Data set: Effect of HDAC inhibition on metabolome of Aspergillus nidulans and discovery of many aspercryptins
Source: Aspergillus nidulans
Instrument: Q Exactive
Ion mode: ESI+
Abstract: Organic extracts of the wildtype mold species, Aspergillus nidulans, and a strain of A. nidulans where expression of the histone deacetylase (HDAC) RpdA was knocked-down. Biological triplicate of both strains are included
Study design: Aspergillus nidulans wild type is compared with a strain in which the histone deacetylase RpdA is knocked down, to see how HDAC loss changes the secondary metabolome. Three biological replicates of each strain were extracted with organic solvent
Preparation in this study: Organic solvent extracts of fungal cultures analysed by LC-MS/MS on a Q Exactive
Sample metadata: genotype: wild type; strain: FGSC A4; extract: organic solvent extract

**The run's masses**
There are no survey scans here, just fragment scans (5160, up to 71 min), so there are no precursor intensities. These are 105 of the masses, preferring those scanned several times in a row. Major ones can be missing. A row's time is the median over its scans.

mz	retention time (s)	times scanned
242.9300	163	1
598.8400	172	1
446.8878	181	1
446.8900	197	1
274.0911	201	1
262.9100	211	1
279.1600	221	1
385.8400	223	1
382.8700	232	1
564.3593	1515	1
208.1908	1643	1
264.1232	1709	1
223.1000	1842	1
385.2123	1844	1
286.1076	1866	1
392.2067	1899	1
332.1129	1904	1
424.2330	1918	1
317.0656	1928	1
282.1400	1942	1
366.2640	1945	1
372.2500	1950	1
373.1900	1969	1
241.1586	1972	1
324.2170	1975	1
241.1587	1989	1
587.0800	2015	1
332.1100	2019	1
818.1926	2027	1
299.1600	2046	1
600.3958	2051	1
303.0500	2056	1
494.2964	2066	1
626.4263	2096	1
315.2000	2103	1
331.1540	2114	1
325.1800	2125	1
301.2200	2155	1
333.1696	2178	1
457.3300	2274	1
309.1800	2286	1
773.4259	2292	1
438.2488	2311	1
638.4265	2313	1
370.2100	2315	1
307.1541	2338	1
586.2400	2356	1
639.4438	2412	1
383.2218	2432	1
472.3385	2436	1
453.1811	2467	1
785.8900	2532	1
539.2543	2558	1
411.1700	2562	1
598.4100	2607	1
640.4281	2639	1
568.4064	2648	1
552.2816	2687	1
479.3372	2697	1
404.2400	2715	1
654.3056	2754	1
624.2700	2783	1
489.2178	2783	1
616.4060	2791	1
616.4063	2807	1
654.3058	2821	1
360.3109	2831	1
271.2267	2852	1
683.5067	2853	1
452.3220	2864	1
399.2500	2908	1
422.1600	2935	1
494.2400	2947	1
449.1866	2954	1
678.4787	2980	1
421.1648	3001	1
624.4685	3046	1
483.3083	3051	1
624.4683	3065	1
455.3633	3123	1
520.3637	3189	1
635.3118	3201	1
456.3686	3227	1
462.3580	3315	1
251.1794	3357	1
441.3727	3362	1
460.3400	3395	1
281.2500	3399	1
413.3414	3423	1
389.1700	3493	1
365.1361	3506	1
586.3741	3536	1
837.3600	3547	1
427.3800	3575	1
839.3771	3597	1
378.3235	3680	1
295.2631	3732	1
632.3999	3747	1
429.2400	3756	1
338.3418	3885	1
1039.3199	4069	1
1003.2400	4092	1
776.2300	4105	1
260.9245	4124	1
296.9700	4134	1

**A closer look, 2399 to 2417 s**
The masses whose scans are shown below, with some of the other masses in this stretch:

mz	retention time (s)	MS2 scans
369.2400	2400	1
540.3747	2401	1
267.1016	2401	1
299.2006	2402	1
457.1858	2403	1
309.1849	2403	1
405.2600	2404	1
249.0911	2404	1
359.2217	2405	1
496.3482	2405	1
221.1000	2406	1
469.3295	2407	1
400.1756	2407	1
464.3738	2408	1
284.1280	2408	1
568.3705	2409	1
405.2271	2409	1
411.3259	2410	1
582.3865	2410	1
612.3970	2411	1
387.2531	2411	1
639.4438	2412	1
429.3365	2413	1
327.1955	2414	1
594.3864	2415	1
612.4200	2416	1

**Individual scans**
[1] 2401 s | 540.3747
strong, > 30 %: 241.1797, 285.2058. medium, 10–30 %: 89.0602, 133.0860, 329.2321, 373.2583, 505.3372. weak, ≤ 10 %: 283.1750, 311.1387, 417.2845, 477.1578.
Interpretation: Ion C26H54NO10+, likely [M+NH4]+ of C26H50O10; structure open. (p = 0.95).
Assigned peaks: 89.0602 = C4H9O2+ | 133.0860 = C6H13O3+ | 241.1797 = C14H25O3+ | 283.1750 = C12H27O7+ | 285.2058 = C16H29O4+ | 505.3372 = C26H49O9+ (H2O + NH3 lost)

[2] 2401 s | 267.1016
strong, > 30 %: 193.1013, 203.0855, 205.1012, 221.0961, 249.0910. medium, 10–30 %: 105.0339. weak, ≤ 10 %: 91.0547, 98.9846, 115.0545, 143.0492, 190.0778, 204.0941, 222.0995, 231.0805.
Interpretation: Composition C17H15O3+; not identified further. (p = 1.00).
Assigned peaks: 91.0547 = C7H7+ | 105.0339 = C7H5O+ | 115.0545 = C9H7+ | 143.0492 = C10H7O+ | 193.1013 = C15H13+ (C2H2O3 lost) | 203.0855 = C16H11+ (CH2O2 + H2O lost) | 205.1012 = C16H13+ (CH2O3 lost) | 221.0961 = C16H13O+ (CH2O2 lost) | 231.0805 = C17H11O+ (2 H2O lost) | 249.0910 = C17H13O2+ (H2O lost)

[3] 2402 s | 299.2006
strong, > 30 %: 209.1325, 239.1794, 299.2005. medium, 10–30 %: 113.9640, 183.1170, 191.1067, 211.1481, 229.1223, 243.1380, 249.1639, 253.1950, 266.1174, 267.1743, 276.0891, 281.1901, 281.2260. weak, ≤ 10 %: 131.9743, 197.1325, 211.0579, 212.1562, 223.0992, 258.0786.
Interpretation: Composition C20H27O2+; not identified further. (p = 1.00).
Assigned peaks: 183.1170 = C14H15+ | 191.1067 = C12H15O2+ | 197.1325 = C15H17+ | 209.1325 = C16H17+ (C4H10O2 lost) | 211.1481 = C16H19+ (C4H8O2 lost) | 212.1562 = C16H20+• | 229.1223 = C15H17O2+ (C5H10 lost) | 239.1794 = C18H23+ (C2H4O2 lost) | 243.1380 = C16H19O2+ (C4H8 lost) | 249.1639 = C19H21+ | 253.1950 = C19H25+ (CH2O2 lost) | 267.1743 = C19H23O+ (CH4O lost) | 281.1901 = C20H25O+ (H2O lost) | 299.2005 = C20H27O2+ precursor

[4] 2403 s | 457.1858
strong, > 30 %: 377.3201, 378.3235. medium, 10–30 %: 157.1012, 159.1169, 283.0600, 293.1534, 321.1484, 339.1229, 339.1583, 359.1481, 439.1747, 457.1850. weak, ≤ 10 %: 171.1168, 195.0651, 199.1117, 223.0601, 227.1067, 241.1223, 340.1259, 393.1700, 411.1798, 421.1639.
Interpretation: Composition C25H29O8+; not identified further.

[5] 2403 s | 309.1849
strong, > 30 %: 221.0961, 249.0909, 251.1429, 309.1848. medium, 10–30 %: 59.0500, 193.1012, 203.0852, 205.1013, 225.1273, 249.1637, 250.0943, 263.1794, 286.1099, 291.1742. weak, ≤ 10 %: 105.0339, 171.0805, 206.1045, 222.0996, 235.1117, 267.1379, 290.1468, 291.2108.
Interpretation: Composition C21H25O2+; not identified further. (p = 0.99).
Assigned peaks: 59.0500 = C3H7O+ | 105.0339 = C7H5O+ | 171.0805 = C12H11O+ | 193.1012 = C15H13+ | 205.1013 = C16H13+ | 221.0961 = C16H13O+ (C5H12O lost) | 225.1273 = C16H17O+ (C5H8O lost) | 235.1117 = C17H15O+ (C4H10O lost) | 249.1637 = C19H21+ (C2H4O2 lost) | 251.1429 = C18H19O+ (C3H6O lost) | 263.1794 = C20H23+ (CH2O2 lost) | 267.1379 = C18H19O2+ (C3H6 lost) | 291.1742 = C21H23O+ (H2O lost) | 309.1848 = C21H25O2+ precursor

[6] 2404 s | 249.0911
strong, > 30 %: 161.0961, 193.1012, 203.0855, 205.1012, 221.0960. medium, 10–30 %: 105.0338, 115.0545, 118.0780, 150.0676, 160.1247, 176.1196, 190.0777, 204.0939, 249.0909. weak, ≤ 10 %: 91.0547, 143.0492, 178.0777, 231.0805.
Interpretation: Composition C17H13O2+; not identified further. (p = 0.99).
Assigned peaks: 91.0547 = C7H7+ | 105.0338 = C7H5O+ | 115.0545 = C9H7+ | 143.0492 = C10H7O+ | 190.0777 = C15H10+• | 193.1012 = C15H13+ (C2O2 lost) | 203.0855 = C16H11+ (CH2O2 lost) | 204.0939 = C16H12+• | 205.1012 = C16H13+ (CO2 lost) | 221.0960 = C16H13O+ (CO lost) | 231.0805 = C17H11O+ (H2O lost) | 249.0909 = C17H13O2+ precursor

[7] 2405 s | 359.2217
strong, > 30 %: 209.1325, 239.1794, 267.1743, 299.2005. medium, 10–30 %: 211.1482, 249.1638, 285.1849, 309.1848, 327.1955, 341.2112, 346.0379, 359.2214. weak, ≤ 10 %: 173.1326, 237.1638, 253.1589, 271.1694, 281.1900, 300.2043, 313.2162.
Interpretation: Composition C22H31O4+; not identified further. (p = 1.00).
Assigned peaks: 173.1326 = C13H17+ | 209.1325 = C16H17+ | 211.1482 = C16H19+ | 237.1638 = C18H21+ | 239.1794 = C18H23+ | 249.1638 = C19H21+ | 253.1589 = C18H21O+ | 267.1743 = C19H23O+ (C3H8O3 lost) | 271.1694 = C18H23O2+ (C4H8O2 lost) | 281.1900 = C20H25O+ (C2H6O3 lost) | 285.1849 = C19H25O2+ (C3H6O2 lost) | 299.2005 = C20H27O2+ (C2H4O2 lost) | 309.1848 = C21H25O2+ | 313.2162 = C21H29O2+ (CH2O2 lost) | 327.1955 = C21H27O3+ (CH4O lost) | 341.2112 = C22H29O3+ (H2O lost) | 359.2214 = C22H31O4+ precursor

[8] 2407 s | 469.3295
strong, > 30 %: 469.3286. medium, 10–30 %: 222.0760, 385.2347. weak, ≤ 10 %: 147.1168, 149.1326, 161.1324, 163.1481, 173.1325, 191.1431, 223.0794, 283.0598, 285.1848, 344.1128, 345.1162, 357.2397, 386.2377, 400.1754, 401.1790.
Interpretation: Ion C28H46NaO4+, likely [M+Na]+ of C28H46O4; structure open.

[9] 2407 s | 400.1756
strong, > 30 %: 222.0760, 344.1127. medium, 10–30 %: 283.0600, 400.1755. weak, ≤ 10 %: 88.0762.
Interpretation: Composition C22H26NO6+; not identified further. (p = 0.99).
Assigned peaks: 88.0762 = C4H10NO+ | 222.0760 = C11H12NO4+ | 283.0600 = C16H11O5+ | 344.1127 = C18H18NO6+ (C4H8 lost) | 400.1755 = C22H26NO6+ precursor

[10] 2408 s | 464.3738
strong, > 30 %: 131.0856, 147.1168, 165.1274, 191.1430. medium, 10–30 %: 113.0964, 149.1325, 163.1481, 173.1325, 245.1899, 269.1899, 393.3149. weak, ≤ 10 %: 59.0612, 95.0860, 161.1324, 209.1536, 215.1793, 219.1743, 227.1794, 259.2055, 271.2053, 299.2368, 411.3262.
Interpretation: Comes out with scan 8, and together they fit one molecule, C28H46O4, as [M+Na]+ there and [M+NH4]+ here. So this ion is probably C28H50NO4+.
Assigned peaks: 95.0860 = C7H11+ | 113.0964 = C7H13O+ | 131.0856 = C10H11+ | 147.1168 = C11H15+ | 149.1325 = C11H17+ | 161.1324 = C12H17+ | 163.1481 = C12H19+ | 165.1274 = C11H17O+ | 173.1325 = C13H17+ | 191.1430 = C13H19O+ | 209.1536 = C13H21O2+ | 215.1793 = C16H23+ | 219.1743 = C15H23O+ | 227.1794 = C17H23+ | 245.1899 = C17H25O+ | 259.2055 = C18H27O+ | 393.3149 = C28H41O+ | 411.3262 = C28H43O2+ (2 H2O + NH3 lost)

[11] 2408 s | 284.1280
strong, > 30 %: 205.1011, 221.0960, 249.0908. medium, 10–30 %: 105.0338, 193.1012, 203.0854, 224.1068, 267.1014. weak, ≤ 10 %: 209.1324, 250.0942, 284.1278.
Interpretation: Composition C17H18NO3+; not identified further. (p = 1.00).
Assigned peaks: 105.0338 = C7H5O+ | 193.1012 = C15H13+ (C2H5NO3 lost) | 203.0854 = C16H11+ | 205.1011 = C16H13+ (CH5NO3 lost) | 209.1324 = C16H17+ (CHNO3 lost) | 221.0960 = C16H13O+ (CH5NO2 lost) | 224.1068 = C15H14NO+ (C2H4O2 lost) | 249.0908 = C17H13O2+ (H2O + NH3 lost) | 267.1014 = C17H15O3+ (NH3 lost) | 284.1278 = C17H18NO3+ precursor

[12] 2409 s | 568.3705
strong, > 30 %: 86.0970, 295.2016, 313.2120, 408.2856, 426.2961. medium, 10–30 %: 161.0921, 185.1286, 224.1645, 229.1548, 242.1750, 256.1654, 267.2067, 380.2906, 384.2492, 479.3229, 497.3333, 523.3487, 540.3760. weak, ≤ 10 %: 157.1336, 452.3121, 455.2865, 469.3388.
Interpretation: Ion C28H50N5O7+, likely [M+H]+ of C28H49N5O7; structure open. (p = 1.00).
Ranked candidates for C28H49N5O7 [M+H]+: 0.08 CCCCCCCCC1CC(=O)NCC(=O)NC(C)C(=O)NC(CC(C)C)C(=O)NC(C)C(=O)NC(C)C(=O)O1 (in silico) | 0.05 Isariin C, CCCCCCC1CC(=O)NCC(=O)NC(C(C)C)C(=O)NC(CC(C)C)C(=O)NC(C)C(=O)NC(C)C(=O)O1 | 0.03 CCCCCCC(C)C1CC(=O)NCC(=O)NC(C)C(=O)NC(CC(C)C)C(=O)NC(C)C(=O)NC(C)C(=O)O1 (in silico) | 0.84 none of these
Assigned peaks: 86.0970 = C5H12N+ | 157.1336 = C8H17N2O+ | 161.0921 = C6H13N2O3+ | 185.1286 = C9H17N2O2+ | 224.1645 = C13H22NO2+ | 229.1548 = C11H21N2O3+ | 242.1750 = C13H24NO3+ | 256.1654 = C12H22N3O3+ | 267.2067 = C15H27N2O2+ | 295.2016 = C16H27N2O3+ | 380.2906 = C21H38N3O3+ | 384.2492 = C19H34N3O5+ | 408.2856 = C22H38N3O4+ | 426.2961 = C22H40N3O5+ | 452.3121 = C24H42N3O5+ | 455.2865 = C22H39N4O6+ | 469.3388 = C24H45N4O5+ (C4H5NO2 lost) | 479.3229 = C25H43N4O5+ (C3H7NO2 lost) | 497.3333 = C25H45N4O6+ (C3H5NO lost) | 523.3487 = C27H47N4O6+ (CH3NO lost) | 540.3760 = C27H50N5O6+ (CO lost)

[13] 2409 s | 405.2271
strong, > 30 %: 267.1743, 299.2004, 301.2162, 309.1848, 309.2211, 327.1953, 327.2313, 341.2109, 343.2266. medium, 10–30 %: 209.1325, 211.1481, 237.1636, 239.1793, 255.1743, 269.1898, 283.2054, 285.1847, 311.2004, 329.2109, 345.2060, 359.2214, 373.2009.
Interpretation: Composition C23H33O6+; not identified further. (p = 1.00).
Assigned peaks: 209.1325 = C16H17+ | 211.1481 = C16H19+ | 237.1636 = C18H21+ | 239.1793 = C18H23+ | 255.1743 = C18H23O+ | 267.1743 = C19H23O+ | 269.1898 = C19H25O+ | 283.2054 = C20H27O+ | 285.1847 = C19H25O2+ | 299.2004 = C20H27O2+ | 301.2162 = C20H29O2+ | 309.1848 = C21H25O2+ | 309.2211 = C22H29O+ (CH4O5 lost) | 311.2004 = C21H27O2+ (C2H6O4 lost) | 327.1953 = C21H27O3+ (C2H6O3 lost) | 329.2109 = C21H29O3+ (C2H4O3 lost) | 341.2109 = C22H29O3+ (CH2O2 + H2O lost) | 343.2266 = C22H31O3+ (CH2O3 lost) | 345.2060 = C21H29O4+ (C2H4O2 lost) | 359.2214 = C22H31O4+ (CH2O2 lost) | 373.2009 = C22H29O5+ (CH4O lost)

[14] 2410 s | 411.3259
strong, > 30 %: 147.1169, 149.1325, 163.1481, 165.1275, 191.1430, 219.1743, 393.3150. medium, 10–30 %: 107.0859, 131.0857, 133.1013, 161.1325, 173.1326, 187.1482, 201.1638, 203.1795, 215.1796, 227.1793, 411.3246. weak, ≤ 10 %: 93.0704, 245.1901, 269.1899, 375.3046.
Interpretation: Composition C28H43O2+; not identified further. (p = 1.00).
Assigned peaks: 93.0704 = C7H9+ | 107.0859 = C8H11+ | 131.0857 = C10H11+ | 133.1013 = C10H13+ | 147.1169 = C11H15+ | 149.1325 = C11H17+ | 161.1325 = C12H17+ | 163.1481 = C12H19+ | 165.1275 = C11H17O+ | 173.1326 = C13H17+ | 187.1482 = C14H19+ | 191.1430 = C13H19O+ | 201.1638 = C15H21+ | 203.1795 = C15H23+ | 215.1796 = C16H23+ | 219.1743 = C15H23O+ | 227.1793 = C17H23+ | 245.1901 = C17H25O+ | 269.1899 = C19H25O+ | 375.3046 = C28H39+ (2 H2O lost) | 393.3150 = C28H41O+ (H2O lost) | 411.3246 = C28H43O2+ precursor

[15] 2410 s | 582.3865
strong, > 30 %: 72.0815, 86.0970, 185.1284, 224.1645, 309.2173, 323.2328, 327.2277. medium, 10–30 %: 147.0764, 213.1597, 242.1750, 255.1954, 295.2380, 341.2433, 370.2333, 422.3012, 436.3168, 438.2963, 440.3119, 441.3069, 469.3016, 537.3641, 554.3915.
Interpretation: Ion C29H52N5O7+, likely [M+H]+ of C29H51N5O7; structure open. (p = 0.97). Likely class: Peptidomimetics.
Assigned peaks: 72.0815 = C4H10N+ | 86.0970 = C5H12N+ | 147.0764 = C5H11N2O3+ | 185.1284 = C9H17N2O2+ | 213.1597 = C11H21N2O2+ | 224.1645 = C13H22NO2+ | 242.1750 = C13H24NO3+ | 255.1954 = C15H27O3+ | 295.2380 = C17H31N2O2+ | 309.2173 = C17H29N2O3+ | 370.2333 = C18H32N3O5+ | 422.3012 = C23H40N3O4+ | 436.3168 = C24H42N3O4+ | 438.2963 = C23H40N3O5+ | 440.3119 = C23H42N3O5+ | 441.3069 = C22H41N4O5+ | 469.3016 = C23H41N4O6+ | 537.3641 = C28H49N4O6+ (CH3NO lost) | 554.3915 = C28H52N5O6+ (CO lost)

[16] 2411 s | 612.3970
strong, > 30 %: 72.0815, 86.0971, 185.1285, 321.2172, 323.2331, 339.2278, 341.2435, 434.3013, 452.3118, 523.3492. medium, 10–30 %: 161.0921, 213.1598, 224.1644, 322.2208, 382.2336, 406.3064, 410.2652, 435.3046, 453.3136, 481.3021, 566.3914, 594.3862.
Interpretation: Ion C30H54N5O8+, likely [M+H]+ of C30H53N5O8; structure open. (p = 0.96). Likely class: Peptidomimetics.
Assigned peaks: 72.0815 = C4H10N+ | 86.0971 = C5H12N+ | 161.0921 = C6H13N2O3+ | 185.1285 = C9H17N2O2+ | 213.1598 = C11H21N2O2+ | 224.1644 = C13H22NO2+ | 323.2331 = C18H31N2O3+ | 341.2435 = C18H33N2O4+ | 382.2336 = C19H32N3O5+ | 406.3064 = C23H40N3O3+ | 410.2652 = C21H36N3O5+ | 434.3013 = C24H40N3O4+ | 452.3118 = C24H42N3O5+ | 481.3021 = C24H41N4O6+ | 523.3492 = C27H47N4O6+ (C3H7NO2 lost) | 566.3914 = C29H52N5O6+ (CH2O2 lost) | 594.3862 = C30H52N5O7+ (H2O lost)

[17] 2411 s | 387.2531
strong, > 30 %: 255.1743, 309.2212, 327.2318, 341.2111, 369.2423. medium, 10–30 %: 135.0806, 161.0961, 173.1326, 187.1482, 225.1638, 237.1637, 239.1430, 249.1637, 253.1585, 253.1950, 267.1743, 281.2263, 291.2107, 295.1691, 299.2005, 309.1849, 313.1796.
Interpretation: Composition C24H35O4+; not identified further. (p = 1.00).
Assigned peaks: 135.0806 = C9H11O+ | 161.0961 = C11H13O+ | 173.1326 = C13H17+ | 187.1482 = C14H19+ | 225.1638 = C17H21+ | 237.1637 = C18H21+ | 239.1430 = C17H19O+ | 253.1585 = C18H21O+ | 253.1950 = C19H25+ | 255.1743 = C18H23O+ | 267.1743 = C19H23O+ | 281.2263 = C21H29+ | 291.2107 = C22H27+ | 299.2005 = C20H27O2+ (C4H8O2 lost) | 309.1849 = C21H25O2+ | 309.2212 = C22H29O+ (C2H6O3 lost) | 313.1796 = C20H25O3+ (C4H10O lost) | 327.2318 = C22H31O2+ (C2H4O2 lost) | 341.2111 = C22H29O3+ (C2H6O lost) | 369.2423 = C24H33O3+ (H2O lost)

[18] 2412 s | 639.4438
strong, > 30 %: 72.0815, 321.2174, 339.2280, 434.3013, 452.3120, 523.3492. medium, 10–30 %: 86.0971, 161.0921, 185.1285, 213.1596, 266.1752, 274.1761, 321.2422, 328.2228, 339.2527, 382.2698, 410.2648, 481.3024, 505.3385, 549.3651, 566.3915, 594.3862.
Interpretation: Ranked ion formulas (unconfirmed): C32H59N6O7+ 0.08. Losses from the precursor: C2H7N to 594.3862. By mass alone: 161.0921 C6H13N2O3+, 86.0971 C5H12N+, 72.0815 C4H10N+.

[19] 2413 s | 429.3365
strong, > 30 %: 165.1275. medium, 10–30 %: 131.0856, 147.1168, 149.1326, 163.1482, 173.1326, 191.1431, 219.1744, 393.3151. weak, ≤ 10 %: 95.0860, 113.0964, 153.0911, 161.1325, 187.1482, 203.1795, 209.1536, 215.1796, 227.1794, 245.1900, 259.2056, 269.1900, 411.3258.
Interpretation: Composition C28H45O3+; not identified further. (p = 1.00).
Assigned peaks: 95.0860 = C7H11+ | 113.0964 = C7H13O+ | 131.0856 = C10H11+ | 147.1168 = C11H15+ | 149.1326 = C11H17+ | 153.0911 = C9H13O2+ | 161.1325 = C12H17+ | 163.1482 = C12H19+ | 165.1275 = C11H17O+ | 173.1326 = C13H17+ | 187.1482 = C14H19+ | 191.1431 = C13H19O+ | 203.1795 = C15H23+ | 209.1536 = C13H21O2+ | 215.1796 = C16H23+ | 219.1744 = C15H23O+ | 227.1794 = C17H23+ | 245.1900 = C17H25O+ | 259.2056 = C18H27O+ | 269.1900 = C19H25O+ | 393.3151 = C28H41O+ (2 H2O lost) | 411.3258 = C28H43O2+ (H2O lost)

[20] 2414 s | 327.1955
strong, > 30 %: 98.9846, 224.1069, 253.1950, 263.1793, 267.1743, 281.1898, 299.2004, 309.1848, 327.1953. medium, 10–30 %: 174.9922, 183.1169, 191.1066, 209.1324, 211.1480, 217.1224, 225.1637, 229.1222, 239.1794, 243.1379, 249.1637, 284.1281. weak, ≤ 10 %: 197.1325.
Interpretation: Composition C21H27O3+; not identified further. (p = 1.00).
Assigned peaks: 183.1169 = C14H15+ | 191.1066 = C12H15O2+ | 197.1325 = C15H17+ | 209.1324 = C16H17+ | 211.1480 = C16H19+ | 217.1224 = C14H17O2+ | 225.1637 = C17H21+ | 229.1222 = C15H17O2+ (C6H10O lost) | 239.1794 = C18H23+ (C3H4O3 lost) | 243.1379 = C16H19O2+ (C5H8O lost) | 249.1637 = C19H21+ (C2H6O3 lost) | 253.1950 = C19H25+ (C2H2O3 lost) | 263.1793 = C20H23+ (CH2O2 + H2O lost) | 267.1743 = C19H23O+ (C2H4O2 lost) | 281.1898 = C20H25O+ (CH2O2 lost) | 299.2004 = C20H27O2+ (CO lost) | 309.1848 = C21H25O2+ (H2O lost) | 327.1953 = C21H27O3+ precursor

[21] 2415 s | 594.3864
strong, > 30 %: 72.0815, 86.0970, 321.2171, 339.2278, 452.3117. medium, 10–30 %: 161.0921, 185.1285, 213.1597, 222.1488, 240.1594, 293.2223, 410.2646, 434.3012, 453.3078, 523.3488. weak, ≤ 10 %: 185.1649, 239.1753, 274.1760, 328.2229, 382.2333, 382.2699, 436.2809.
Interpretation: Ion C30H52N5O7+, likely [M+H]+ of C30H51N5O7; structure open. (p = 1.00).
Ranked candidates for C30H51N5O7 [M+H]+: 0.12 CCCCCC=CCC1CC(=O)NCC(=O)NC(C(C)C)C(=O)NC(CC(C)C)C(=O)NC(C)C(=O)NC(C)C(=O)O1 (in silico) | 0.88 none of these
Assigned peaks: 72.0815 = C4H10N+ | 86.0970 = C5H12N+ | 161.0921 = C6H13N2O3+ | 185.1285 = C9H17N2O2+ | 185.1649 = C10H21N2O+ | 213.1597 = C11H21N2O2+ | 222.1488 = C13H20NO2+ | 239.1753 = C13H23N2O2+ | 240.1594 = C13H22NO3+ | 274.1760 = C12H24N3O4+ | 293.2223 = C17H29N2O2+ | 328.2229 = C16H30N3O4+ | 382.2333 = C19H32N3O5+ | 382.2699 = C20H36N3O4+ | 410.2646 = C21H36N3O5+ | 434.3012 = C24H40N3O4+ | 436.2809 = C23H38N3O5+ | 452.3117 = C24H42N3O5+ | 453.3078 = C23H41N4O5+ | 523.3488 = C27H47N4O6+ (C3H5NO lost)

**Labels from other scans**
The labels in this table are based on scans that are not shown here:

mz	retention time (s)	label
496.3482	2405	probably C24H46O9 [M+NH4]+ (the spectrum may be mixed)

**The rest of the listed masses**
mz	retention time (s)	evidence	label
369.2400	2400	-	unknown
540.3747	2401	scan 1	probably C26H50O10 [M+NH4]+
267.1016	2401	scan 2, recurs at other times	C17H15O3+ (perhaps background, or a peak's tail)
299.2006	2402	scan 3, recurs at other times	C20H27O2+ (perhaps background, or a peak's tail)
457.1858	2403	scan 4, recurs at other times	probably C25H29O8+ (perhaps background, or a peak's tail)
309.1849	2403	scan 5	C21H25O2+
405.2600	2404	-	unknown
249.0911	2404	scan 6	C17H13O2+
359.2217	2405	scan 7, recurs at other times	C22H31O4+ (perhaps background, or a peak's tail)
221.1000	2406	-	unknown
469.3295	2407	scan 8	probably C28H46O4 [M+Na]+
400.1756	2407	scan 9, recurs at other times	C22H26NO6+ (perhaps background, or a peak's tail)
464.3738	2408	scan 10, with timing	probably [M+NH4]+ of the molecule that gives 469.3295 (C28H46O4)
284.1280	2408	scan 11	C17H18NO3+
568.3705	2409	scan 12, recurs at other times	probably C28H49N5O7 [M+H]+ (perhaps background, or a peak's tail)
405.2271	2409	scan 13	C23H33O6+
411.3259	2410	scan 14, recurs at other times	C28H43O2+ (perhaps background, or a peak's tail)
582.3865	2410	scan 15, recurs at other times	probably C29H51N5O7 [M+H]+ (perhaps background, or a peak's tail)
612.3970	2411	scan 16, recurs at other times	probably C30H53N5O8 [M+H]+ (perhaps background, or a peak's tail)
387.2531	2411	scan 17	C24H35O4+
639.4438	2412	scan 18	unknown
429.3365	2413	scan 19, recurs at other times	C28H45O3+ (perhaps background, or a peak's tail)
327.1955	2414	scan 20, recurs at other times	C21H27O3+ (perhaps background, or a peak's tail)
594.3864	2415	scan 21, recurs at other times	probably C30H51N5O7 [M+H]+ (perhaps background, or a peak's tail)
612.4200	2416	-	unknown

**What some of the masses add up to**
- At 2407 s, 2 masses probably come from one molecule, C28H46O4: 469.3295 [M+Na]+ and 464.3738 [M+NH4]+.